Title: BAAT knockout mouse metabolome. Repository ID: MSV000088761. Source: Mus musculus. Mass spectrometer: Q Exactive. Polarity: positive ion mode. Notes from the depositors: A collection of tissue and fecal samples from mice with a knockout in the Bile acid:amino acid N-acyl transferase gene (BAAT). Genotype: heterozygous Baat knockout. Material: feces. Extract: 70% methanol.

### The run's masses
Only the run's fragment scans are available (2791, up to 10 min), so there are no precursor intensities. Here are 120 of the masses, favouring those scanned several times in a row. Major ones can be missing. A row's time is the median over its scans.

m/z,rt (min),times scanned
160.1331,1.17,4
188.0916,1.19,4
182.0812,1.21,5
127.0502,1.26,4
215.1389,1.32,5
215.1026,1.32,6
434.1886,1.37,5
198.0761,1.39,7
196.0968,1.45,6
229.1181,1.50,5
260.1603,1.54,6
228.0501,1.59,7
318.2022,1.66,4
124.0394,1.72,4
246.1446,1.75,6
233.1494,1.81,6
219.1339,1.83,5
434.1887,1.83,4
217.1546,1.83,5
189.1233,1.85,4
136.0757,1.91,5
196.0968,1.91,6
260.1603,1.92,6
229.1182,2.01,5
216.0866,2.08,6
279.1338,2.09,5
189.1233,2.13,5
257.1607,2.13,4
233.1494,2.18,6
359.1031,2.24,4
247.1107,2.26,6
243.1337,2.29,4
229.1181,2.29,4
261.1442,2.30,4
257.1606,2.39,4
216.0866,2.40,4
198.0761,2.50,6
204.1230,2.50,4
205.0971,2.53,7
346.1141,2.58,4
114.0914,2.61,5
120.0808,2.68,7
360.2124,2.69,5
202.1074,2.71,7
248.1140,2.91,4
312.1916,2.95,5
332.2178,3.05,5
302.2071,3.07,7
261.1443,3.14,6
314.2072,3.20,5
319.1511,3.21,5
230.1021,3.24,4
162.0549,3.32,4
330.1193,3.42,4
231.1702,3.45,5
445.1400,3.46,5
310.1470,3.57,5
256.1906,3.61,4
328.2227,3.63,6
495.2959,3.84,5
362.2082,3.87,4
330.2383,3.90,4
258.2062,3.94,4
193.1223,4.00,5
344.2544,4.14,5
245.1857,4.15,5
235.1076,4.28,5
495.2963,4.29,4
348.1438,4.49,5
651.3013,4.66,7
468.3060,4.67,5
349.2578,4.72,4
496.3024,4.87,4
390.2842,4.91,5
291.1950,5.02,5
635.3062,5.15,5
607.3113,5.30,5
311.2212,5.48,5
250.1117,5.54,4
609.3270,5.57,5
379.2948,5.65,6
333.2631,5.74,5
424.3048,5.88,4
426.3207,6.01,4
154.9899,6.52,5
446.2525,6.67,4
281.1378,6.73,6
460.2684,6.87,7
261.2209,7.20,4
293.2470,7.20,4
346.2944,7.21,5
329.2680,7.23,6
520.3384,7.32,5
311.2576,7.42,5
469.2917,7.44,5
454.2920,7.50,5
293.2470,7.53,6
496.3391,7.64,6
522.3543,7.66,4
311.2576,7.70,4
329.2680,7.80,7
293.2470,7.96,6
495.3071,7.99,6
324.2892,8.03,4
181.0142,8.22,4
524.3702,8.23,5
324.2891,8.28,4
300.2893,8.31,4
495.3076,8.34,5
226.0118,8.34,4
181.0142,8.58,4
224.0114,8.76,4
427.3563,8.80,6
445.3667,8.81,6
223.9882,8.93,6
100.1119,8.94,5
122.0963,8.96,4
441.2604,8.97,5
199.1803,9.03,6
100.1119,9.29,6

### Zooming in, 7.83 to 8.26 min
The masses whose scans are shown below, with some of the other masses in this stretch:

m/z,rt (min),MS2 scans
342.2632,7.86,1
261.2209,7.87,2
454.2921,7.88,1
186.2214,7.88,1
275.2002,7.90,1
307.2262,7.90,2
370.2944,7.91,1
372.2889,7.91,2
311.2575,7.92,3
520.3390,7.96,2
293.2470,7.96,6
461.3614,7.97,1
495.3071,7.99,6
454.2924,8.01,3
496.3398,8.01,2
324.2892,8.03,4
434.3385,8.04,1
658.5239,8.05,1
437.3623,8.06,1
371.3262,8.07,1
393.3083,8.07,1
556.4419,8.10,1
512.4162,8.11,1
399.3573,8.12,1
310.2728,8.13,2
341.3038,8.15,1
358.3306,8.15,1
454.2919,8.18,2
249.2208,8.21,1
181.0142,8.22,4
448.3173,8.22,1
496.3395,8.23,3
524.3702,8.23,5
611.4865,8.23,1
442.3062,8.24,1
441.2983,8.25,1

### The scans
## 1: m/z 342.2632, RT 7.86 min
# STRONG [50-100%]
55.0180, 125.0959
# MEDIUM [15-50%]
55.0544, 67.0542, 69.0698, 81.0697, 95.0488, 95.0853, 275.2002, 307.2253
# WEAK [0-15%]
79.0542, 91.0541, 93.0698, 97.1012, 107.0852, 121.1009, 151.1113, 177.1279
Ion formula C19H36NO4+; adduct and structure open.
Peak formulas, by exact mass:
m/z 307.2253 C19H31O3+ (H2O + NH3 lost)
m/z 275.2002 C18H27O2+
m/z 177.1279 C12H17O+
m/z 151.1113 C10H15O+
m/z 125.0959 C8H13O+
m/z 121.1009 C9H13+
m/z 107.0852 C8H11+
m/z 97.1012 C7H13+
m/z 95.0853 C7H11+
m/z 95.0488 C6H7O+
m/z 93.0698 C7H9+
m/z 91.0541 C7H7+
m/z 81.0697 C6H9+
m/z 79.0542 C6H7+
m/z 69.0698 C5H9+
m/z 67.0542 C5H7+
m/z 55.0544 C4H7+
m/z 55.0180 C3H3O+

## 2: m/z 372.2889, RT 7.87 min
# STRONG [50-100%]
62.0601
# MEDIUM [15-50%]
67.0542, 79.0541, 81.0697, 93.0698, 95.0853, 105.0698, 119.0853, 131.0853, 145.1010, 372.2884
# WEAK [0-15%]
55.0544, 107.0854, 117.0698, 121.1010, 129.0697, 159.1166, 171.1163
Level 3: NAE 22:6 | C24H37NO2 | [M+H]+.
Peak formulas, by exact mass:
m/z 372.2884 C24H38NO2+ precursor
m/z 171.1163 C13H15+
m/z 159.1166 C12H15+
m/z 145.1010 C11H13+
m/z 131.0853 C10H11+
m/z 129.0697 C10H9+
m/z 121.1010 C9H13+
m/z 119.0853 C9H11+
m/z 117.0698 C9H9+
m/z 107.0854 C8H11+
m/z 105.0698 C8H9+
m/z 95.0853 C7H11+
m/z 93.0698 C7H9+
m/z 81.0697 C6H9+
m/z 79.0541 C6H7+
m/z 67.0542 C5H7+
m/z 62.0601 C2H8NO+
m/z 55.0544 C4H7+

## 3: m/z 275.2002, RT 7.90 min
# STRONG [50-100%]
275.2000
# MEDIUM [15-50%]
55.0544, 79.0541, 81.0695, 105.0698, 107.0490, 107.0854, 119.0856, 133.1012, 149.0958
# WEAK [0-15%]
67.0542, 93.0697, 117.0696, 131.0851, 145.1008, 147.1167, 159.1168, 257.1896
Ion formula C18H27O2+; adduct and structure open. Class: Fatty Acyls.
Peak formulas, by exact mass:
m/z 275.2000 C18H27O2+ precursor
m/z 257.1896 C18H25O+ (H2O lost)
m/z 159.1168 C12H15+
m/z 149.0958 C10H13O+
m/z 147.1167 C11H15+
m/z 145.1008 C11H13+
m/z 133.1012 C10H13+
m/z 131.0851 C10H11+
m/z 119.0856 C9H11+
m/z 117.0696 C9H9+
m/z 107.0854 C8H11+
m/z 107.0490 C7H7O+
m/z 105.0698 C8H9+
m/z 93.0697 C7H9+
m/z 81.0695 C6H9+
m/z 79.0541 C6H7+
m/z 67.0542 C5H7+
m/z 55.0544 C4H7+

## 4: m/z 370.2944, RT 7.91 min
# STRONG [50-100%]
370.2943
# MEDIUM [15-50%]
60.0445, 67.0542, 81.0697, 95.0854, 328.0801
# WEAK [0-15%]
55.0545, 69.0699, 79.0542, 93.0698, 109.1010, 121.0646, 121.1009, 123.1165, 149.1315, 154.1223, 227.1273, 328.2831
Ion formula C21H40NO4+; adduct and structure open.
Peak formulas, by exact mass:
m/z 370.2943 C21H40NO4+ precursor
m/z 328.2831 C19H38NO3+ (C2H2O lost)
m/z 227.1273 C12H19O4+
m/z 154.1223 C9H16NO+
m/z 149.1315 C11H17+
m/z 123.1165 C9H15+
m/z 121.1009 C9H13+
m/z 121.0646 C8H9O+
m/z 109.1010 C8H13+
m/z 95.0854 C7H11+
m/z 93.0698 C7H9+
m/z 81.0697 C6H9+
m/z 79.0542 C6H7+
m/z 69.0699 C5H9+
m/z 67.0542 C5H7+
m/z 60.0445 C2H6NO+
m/z 55.0545 C4H7+

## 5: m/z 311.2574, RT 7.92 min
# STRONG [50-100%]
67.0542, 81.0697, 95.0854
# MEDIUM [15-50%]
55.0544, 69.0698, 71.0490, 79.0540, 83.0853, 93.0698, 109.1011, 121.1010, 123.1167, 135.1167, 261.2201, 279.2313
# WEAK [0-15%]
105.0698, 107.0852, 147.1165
Ion formula C19H35O3+; adduct and structure open. Class: Fatty Acyls.
Peak formulas, by exact mass:
m/z 279.2313 C18H31O2+ (CH4O lost)
m/z 261.2201 C18H29O+
m/z 147.1165 C11H15+
m/z 135.1167 C10H15+
m/z 123.1167 C9H15+
m/z 121.1010 C9H13+
m/z 109.1011 C8H13+
m/z 107.0852 C8H11+
m/z 105.0698 C8H9+
m/z 95.0854 C7H11+
m/z 93.0698 C7H9+
m/z 83.0853 C6H11+
m/z 81.0697 C6H9+
m/z 79.0540 C6H7+
m/z 71.0490 C4H7O+
m/z 69.0698 C5H9+
m/z 67.0542 C5H7+
m/z 55.0544 C4H7+

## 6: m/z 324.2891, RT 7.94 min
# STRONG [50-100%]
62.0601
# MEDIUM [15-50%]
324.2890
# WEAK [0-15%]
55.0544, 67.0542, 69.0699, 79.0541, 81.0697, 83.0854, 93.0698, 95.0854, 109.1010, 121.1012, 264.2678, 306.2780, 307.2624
Lipid NAE 18:2 (C20H37NO2, [M+H]+); chains and positions are not fixed.
Peak formulas, by exact mass:
m/z 324.2890 C20H38NO2+ precursor
m/z 264.2678 C18H34N+ (C2H4O2 lost)
m/z 109.1010 C8H13+
m/z 95.0854 C7H11+
m/z 81.0697 C6H9+
m/z 69.0699 C5H9+
m/z 67.0542 C5H7+
m/z 62.0601 C2H8NO+
m/z 55.0544 C4H7+

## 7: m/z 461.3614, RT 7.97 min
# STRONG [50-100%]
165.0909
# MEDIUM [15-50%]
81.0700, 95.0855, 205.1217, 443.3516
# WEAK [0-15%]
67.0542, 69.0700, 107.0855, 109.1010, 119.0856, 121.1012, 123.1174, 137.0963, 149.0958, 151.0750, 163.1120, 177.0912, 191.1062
Ion formula C29H49O4+; adduct and structure open. Class: Prenol lipids.
Peak formulas, by exact mass:
m/z 443.3516 C29H47O3+ (H2O lost)
m/z 205.1217 C13H17O2+
m/z 191.1062 C12H15O2+
m/z 177.0912 C11H13O2+
m/z 165.0909 C10H13O2+
m/z 163.1120 C11H15O+
m/z 151.0750 C9H11O2+
m/z 149.0958 C10H13O+
m/z 137.0963 C9H13O+
m/z 123.1174 C9H15+
m/z 121.1012 C9H13+
m/z 119.0856 C9H11+
m/z 109.1010 C8H13+
m/z 107.0855 C8H11+
m/z 95.0855 C7H11+
m/z 81.0700 C6H9+
m/z 69.0700 C5H9+
m/z 67.0542 C5H7+

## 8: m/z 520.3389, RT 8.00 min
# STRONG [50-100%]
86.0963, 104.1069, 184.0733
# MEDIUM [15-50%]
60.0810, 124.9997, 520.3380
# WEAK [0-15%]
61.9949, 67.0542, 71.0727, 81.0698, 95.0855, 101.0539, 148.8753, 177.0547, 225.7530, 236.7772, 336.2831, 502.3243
Fragments are those of a lysophosphatidylcholine. Mass fits LPC 18:2, C26H50NO7P, as [M+H]+. The chain is known only by its carbons and double bonds.
Peak formulas, by exact mass:
m/z 520.3380 C26H51NO7P+ precursor
m/z 184.0733 C5H15NO4P+
m/z 177.0547 C10H9O3+
m/z 124.9997 C2H6O4P+
m/z 104.1069 C5H14NO+
m/z 95.0855 C7H11+
m/z 86.0963 C5H12N+
m/z 81.0698 C6H9+
m/z 67.0542 C5H7+
m/z 60.0810 C3H10N+

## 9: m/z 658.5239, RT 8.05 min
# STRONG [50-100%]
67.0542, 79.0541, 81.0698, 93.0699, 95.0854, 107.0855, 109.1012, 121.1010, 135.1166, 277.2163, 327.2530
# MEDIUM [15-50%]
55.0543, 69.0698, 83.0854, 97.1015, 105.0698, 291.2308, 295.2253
C37H72NO8+; most likely C37H68O8 as [M+NH4]+. No structure assigned.
Peak formulas, by exact mass:
m/z 327.2530 C19H35O4+
m/z 295.2253 C18H31O3+
m/z 291.2308 C19H31O2+
m/z 277.2163 C18H29O2+
m/z 135.1166 C10H15+
m/z 121.1010 C9H13+
m/z 109.1012 C8H13+
m/z 107.0855 C8H11+
m/z 105.0698 C8H9+
m/z 97.1015 C7H13+
m/z 95.0854 C7H11+
m/z 93.0699 C7H9+
m/z 83.0854 C6H11+
m/z 81.0698 C6H9+
m/z 79.0541 C6H7+
m/z 69.0698 C5H9+
m/z 67.0542 C5H7+
m/z 55.0543 C4H7+

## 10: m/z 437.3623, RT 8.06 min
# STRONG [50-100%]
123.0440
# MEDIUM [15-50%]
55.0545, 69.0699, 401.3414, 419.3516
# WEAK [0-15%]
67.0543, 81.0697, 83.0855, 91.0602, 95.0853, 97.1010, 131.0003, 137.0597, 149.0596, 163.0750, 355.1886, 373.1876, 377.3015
C27H49O4+; most likely C27H48O4 as [M+H]+. No structure assigned. Class: Fatty Acyls.
Peak formulas, by exact mass:
m/z 419.3516 C27H47O3+ (H2O lost)
m/z 401.3414 C27H45O2+ (2 H2O lost)
m/z 163.0750 C10H11O2+
m/z 149.0596 C9H9O2+
m/z 137.0597 C8H9O2+
m/z 123.0440 C7H7O2+
m/z 97.1010 C7H13+
m/z 95.0853 C7H11+
m/z 83.0855 C6H11+
m/z 81.0697 C6H9+
m/z 69.0699 C5H9+
m/z 67.0543 C5H7+
m/z 55.0545 C4H7+
Candidates for C27H48O4 [M+H]+, with the chance of each:
CCCCCCC(O)C(O)CCCCCCCCCCCCCc1cc(O)cc(O)c1 (in silico): 0.05
OCCCCCCCCCCCCCCCCCCCC(O)Cc1cc(O)cc(O)c1 (in silico): 0.05
CCCCCCCCC(O)C(O)CCCCCCCCCCCc1cc(O)cc(O)c1 (in silico): 0.04
other: 0.86

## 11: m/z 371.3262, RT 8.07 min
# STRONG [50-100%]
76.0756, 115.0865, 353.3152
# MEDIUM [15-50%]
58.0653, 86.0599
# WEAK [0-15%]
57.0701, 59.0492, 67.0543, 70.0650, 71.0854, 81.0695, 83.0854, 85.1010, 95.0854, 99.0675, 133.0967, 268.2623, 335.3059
Ion formula C21H43N2O3+; adduct and structure open. Class: Carboxylic acids and derivatives.
Peak formulas, by exact mass:
m/z 353.3152 C21H41N2O2+ (H2O lost)
m/z 133.0967 C5H13N2O2+
m/z 115.0865 C5H11N2O+
m/z 95.0854 C7H11+
m/z 86.0599 C4H8NO+
m/z 85.1010 C6H13+
m/z 76.0756 C3H10NO+
m/z 71.0854 C5H11+
m/z 67.0543 C5H7+
m/z 59.0492 C3H7O+
m/z 58.0653 C3H8N+
m/z 57.0701 C4H9+

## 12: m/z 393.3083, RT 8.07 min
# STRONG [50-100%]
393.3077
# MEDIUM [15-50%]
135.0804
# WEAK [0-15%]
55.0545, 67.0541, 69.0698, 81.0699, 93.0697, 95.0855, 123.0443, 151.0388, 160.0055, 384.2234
C21H42N2NaO3+; most likely C21H42N2O3 as [M+Na]+. No structure assigned. Class: Carboxylic acids and derivatives. This ion alone may not settle the call.
Peak formulas, by exact mass:
m/z 393.3077 C21H42N2NaO3+ precursor
m/z 135.0804 C9H11O+
m/z 123.0443 C7H7O2+
m/z 95.0855 C7H11+
m/z 93.0697 C7H9+
m/z 81.0699 C6H9+
m/z 69.0698 C5H9+
m/z 67.0541 C5H7+
m/z 55.0545 C4H7+

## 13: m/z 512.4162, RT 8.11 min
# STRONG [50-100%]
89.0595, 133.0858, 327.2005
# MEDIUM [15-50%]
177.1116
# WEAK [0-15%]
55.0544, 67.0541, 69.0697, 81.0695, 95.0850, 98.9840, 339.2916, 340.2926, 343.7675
C26H58NO8+; most likely C26H54O8 as [M+NH4]+. No structure assigned. Class: Organooxygen compounds.
Peak formulas, by exact mass:
m/z 327.2005 C14H31O8+
m/z 177.1116 C8H17O4+
m/z 133.0858 C6H13O3+
m/z 95.0850 C7H11+
m/z 89.0595 C4H9O2+
m/z 81.0695 C6H9+
m/z 69.0697 C5H9+
m/z 67.0541 C5H7+
m/z 55.0544 C4H7+

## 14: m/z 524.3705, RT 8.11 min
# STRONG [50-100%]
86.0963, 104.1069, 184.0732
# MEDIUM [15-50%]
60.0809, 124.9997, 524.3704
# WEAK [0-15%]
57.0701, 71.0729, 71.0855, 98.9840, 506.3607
lysophosphatidylcholine; LPC 18:0; C26H54NO7P; [M+H]+.
Peak formulas, by exact mass:
m/z 524.3704 C26H55NO7P+ precursor
m/z 506.3607 C26H53NO6P+ (H2O lost)
m/z 184.0732 C5H15NO4P+
m/z 124.9997 C2H6O4P+
m/z 104.1069 C5H14NO+
m/z 98.9840 H4O4P+
m/z 86.0963 C5H12N+
m/z 60.0809 C3H10N+

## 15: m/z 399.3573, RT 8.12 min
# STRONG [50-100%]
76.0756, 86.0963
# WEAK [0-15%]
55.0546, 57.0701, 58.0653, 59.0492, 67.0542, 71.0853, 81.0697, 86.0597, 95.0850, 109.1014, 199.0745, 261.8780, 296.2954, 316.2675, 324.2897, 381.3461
C23H47N2O3+; most likely C23H46N2O3 as [M+H]+. No structure assigned. Class: Carboxylic acids and derivatives.
Peak formulas, by exact mass:
m/z 381.3461 C23H45N2O2+ (H2O lost)
m/z 324.2897 C20H38NO2+ (C3H9NO lost)
m/z 296.2954 C19H38NO+
m/z 86.0963 C5H12N+
m/z 76.0756 C3H10NO+
m/z 58.0653 C3H8N+
m/z 57.0701 C4H9+

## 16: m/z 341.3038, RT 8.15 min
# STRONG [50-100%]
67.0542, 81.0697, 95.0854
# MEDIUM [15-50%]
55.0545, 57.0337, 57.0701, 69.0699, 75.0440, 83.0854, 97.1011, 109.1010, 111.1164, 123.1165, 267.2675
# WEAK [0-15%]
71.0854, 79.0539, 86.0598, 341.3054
Ion formula C21H41O3+; adduct and structure open.
Peak formulas, by exact mass:
m/z 341.3054 C21H41O3+ precursor
m/z 267.2675 C18H35O+ (C3H6O2 lost)
m/z 123.1165 C9H15+
m/z 111.1164 C8H15+
m/z 109.1010 C8H13+
m/z 97.1011 C7H13+
m/z 95.0854 C7H11+
m/z 83.0854 C6H11+
m/z 81.0697 C6H9+
m/z 79.0539 C6H7+
m/z 75.0440 C3H7O2+
m/z 71.0854 C5H11+
m/z 69.0699 C5H9+
m/z 67.0542 C5H7+
m/z 57.0701 C4H9+
m/z 57.0337 C3H5O+
m/z 55.0545 C4H7+
Candidates for C21H40O3 [M+H]+, with the chance of each:
(2-heptadec-8-enyl-1,3-dioxolan-4-yl)methanol, CCCCCCCCC=CCCCCCCCC1OCC(CO)O1: 0.14
other: 0.86

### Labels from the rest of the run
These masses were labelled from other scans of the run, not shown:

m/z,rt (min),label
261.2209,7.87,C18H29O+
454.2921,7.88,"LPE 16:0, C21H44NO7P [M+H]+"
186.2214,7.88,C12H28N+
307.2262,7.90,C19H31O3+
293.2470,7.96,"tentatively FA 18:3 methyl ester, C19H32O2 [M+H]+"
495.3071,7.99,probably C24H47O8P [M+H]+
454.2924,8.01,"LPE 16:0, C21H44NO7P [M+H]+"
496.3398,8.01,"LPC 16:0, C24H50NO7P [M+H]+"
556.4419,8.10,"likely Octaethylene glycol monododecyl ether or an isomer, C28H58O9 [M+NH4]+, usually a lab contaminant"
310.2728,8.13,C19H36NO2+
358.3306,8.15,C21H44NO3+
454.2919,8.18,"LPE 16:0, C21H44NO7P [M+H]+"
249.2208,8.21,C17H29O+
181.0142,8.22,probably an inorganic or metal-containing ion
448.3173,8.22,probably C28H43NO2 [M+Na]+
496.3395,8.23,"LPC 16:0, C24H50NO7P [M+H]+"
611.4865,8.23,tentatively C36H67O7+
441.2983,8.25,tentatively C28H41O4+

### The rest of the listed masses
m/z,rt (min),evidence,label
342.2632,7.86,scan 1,C19H36NO4+
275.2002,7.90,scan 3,C18H27O2+
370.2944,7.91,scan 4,C21H40NO4+
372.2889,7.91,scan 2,"NAE 22:6, C24H37NO2 [M+H]+"
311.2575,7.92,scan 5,C19H35O3+
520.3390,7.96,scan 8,"LPC 18:2, C26H50NO7P [M+H]+"
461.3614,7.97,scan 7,C29H49O4+
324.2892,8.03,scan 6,"NAE 18:2, C20H37NO2 [M+H]+"
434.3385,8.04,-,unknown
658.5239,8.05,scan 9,probably C37H68O8 [M+NH4]+
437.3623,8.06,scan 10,probably C27H48O4 [M+H]+
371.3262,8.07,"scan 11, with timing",probably [M+H]+ of the molecule that gives 393.3083 (C21H42N2O3)
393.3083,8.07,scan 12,probably C21H42N2O3 [M+Na]+
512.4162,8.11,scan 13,probably C26H54O8 [M+NH4]+
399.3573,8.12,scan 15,probably C23H46N2O3 [M+H]+
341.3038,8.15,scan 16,C21H41O3+
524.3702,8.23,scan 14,"LPC 18:0, C26H54NO7P [M+H]+"
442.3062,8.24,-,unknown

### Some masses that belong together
- At 8.07 min, 2 masses probably come from one molecule, C21H42N2O3: 393.3083 [M+Na]+ and 371.3262 [M+H]+.